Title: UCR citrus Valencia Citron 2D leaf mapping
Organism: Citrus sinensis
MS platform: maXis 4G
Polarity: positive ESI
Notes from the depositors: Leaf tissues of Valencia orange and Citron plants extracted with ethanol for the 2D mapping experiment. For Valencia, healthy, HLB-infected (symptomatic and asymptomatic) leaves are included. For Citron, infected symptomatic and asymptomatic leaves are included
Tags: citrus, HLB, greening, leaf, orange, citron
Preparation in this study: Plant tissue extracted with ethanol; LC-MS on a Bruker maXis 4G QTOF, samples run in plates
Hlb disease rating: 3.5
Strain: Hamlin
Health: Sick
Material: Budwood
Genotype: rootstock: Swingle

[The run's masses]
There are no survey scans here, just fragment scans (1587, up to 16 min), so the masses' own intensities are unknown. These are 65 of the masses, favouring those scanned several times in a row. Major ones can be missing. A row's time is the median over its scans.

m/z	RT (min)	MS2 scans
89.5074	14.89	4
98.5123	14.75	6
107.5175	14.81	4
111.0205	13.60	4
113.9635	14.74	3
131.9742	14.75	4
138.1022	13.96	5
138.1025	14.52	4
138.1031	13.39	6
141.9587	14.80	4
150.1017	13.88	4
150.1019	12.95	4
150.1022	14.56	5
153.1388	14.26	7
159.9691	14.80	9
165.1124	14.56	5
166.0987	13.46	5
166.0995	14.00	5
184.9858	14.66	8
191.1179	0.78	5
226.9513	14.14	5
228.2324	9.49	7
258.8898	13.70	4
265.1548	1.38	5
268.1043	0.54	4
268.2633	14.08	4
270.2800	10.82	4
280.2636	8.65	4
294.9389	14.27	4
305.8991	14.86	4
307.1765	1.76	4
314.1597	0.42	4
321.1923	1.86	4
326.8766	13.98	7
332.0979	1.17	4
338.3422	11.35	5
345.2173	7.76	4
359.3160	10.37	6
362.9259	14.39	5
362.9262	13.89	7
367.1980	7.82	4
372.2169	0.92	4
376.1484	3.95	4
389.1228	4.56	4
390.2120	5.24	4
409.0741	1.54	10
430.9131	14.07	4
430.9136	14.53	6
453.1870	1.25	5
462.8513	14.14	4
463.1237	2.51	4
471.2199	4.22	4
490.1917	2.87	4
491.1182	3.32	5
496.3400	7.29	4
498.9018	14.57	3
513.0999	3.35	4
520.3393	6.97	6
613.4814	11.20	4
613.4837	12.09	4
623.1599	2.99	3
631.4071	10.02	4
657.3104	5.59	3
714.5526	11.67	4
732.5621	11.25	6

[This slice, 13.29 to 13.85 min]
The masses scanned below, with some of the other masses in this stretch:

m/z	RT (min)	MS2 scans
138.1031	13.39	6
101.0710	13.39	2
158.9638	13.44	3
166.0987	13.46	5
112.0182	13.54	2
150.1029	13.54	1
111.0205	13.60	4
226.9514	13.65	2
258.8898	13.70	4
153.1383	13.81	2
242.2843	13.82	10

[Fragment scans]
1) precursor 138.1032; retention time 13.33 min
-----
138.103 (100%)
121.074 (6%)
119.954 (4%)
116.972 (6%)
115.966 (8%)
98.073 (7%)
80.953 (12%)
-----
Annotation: Best ion formula, uncertain: C7H12N3+. A better scan would help confirm this.

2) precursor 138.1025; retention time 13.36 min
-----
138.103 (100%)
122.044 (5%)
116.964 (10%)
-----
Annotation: Best ion formula, uncertain: C7H12N3+. A better scan would help confirm this.

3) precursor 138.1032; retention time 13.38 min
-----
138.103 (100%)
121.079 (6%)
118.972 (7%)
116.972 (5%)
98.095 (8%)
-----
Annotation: Best ion formula, uncertain: C7H12N3+. A better scan would help confirm this.

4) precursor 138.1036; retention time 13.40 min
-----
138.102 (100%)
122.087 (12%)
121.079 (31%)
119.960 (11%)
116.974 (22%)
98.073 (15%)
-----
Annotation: Composition C7H12N3+; not identified further. A better scan would help confirm this.

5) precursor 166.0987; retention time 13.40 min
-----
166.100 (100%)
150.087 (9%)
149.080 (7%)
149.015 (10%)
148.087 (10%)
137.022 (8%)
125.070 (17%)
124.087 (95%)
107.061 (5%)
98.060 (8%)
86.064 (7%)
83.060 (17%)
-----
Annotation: Mass differences fit H2O to 148.087. Candidate ion formulas, none certain: C8H12N3O+ 0.51. Top candidate: [M+H]+ of C8H11N3O. If C8H12N3O+: peaks explained: 148.087 C8H10N3+, 125.070 C6H9N2O+, 124.087 C6H10N3+, 107.061 C6H7N2+, 98.060 C5H8NO+, 83.060 C4H7N2+.

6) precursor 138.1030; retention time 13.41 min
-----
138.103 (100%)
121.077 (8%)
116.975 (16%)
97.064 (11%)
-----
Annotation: C7H12N3+; most likely C7H11N3 as [M+H]+. No structure assigned.
Structure candidates for C7H11N3 [M+H]+, most likely first: 3-methyl-4-propan-2-ylidene-1H-pyrazol-5-imine, CC1=NNC(=N)C1=C(C)C: 0.15; 4,5,6,7-tetrahydro-1H-indazol-5-amine, NC1CCc2[nH]ncc2C1: 0.04; 3-prop-2-enyl-4H-pyrimidin-2-amine, C=CCN1CC=CN=C1N: 0.04; 4-iminocyclohexene-1-carboximidamide, N=C1CC=C(C(=N)N)CC1: 0.03; other: 0.74
Fragment ions: 121.077 C7H9N2+; 138.103 precursor

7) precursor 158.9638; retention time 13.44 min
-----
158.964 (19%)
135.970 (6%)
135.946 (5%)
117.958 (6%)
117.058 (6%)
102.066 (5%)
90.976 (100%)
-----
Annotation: Likely salt cluster ion.

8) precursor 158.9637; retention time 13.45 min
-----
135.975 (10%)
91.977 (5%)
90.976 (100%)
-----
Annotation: Likely salt cluster ion. A better scan would help confirm this.

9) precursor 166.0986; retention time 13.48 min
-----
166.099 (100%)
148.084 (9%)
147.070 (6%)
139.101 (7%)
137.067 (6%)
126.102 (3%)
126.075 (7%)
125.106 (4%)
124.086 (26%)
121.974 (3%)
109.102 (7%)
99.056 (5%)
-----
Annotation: Small ions: 109.102 C8H13+, 99.056 C4H7N2O+.

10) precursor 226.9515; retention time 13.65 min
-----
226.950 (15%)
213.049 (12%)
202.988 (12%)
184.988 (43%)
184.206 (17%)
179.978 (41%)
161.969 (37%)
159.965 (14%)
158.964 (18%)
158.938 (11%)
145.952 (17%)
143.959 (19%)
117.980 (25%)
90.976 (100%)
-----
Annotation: Likely salt cluster ion.

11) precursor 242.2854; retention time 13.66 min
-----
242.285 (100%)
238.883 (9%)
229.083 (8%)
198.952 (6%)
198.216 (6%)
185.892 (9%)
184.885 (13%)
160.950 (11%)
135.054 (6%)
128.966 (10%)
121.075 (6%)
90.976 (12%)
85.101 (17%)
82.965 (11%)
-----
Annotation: Composition C16H36N+; not identified further. A better scan would help confirm this.

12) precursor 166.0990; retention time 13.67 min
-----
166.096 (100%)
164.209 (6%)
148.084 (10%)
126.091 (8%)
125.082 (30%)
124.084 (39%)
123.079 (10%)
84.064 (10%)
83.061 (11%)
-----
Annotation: Best ion formula, uncertain: C8H12N3O+. A better scan would help confirm this.

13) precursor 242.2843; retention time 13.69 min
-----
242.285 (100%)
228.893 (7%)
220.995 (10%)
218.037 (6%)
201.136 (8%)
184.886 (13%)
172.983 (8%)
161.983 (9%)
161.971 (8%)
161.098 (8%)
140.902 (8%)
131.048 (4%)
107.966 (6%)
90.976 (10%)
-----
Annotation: Best ion formula, uncertain: C16H36N+.

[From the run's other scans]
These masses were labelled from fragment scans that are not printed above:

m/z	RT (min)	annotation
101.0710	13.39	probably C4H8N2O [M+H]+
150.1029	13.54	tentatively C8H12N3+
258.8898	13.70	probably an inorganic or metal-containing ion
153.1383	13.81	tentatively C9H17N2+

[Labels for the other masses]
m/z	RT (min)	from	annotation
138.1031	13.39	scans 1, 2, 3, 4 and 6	probably C7H11N3 [M+H]+
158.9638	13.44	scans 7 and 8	probably a salt cluster ion
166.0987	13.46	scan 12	tentatively C8H12N3O+
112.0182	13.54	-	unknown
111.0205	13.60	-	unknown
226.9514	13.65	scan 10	probably a salt cluster ion
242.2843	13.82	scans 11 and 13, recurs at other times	probably C16H36N+ (perhaps background, or a peak's tail)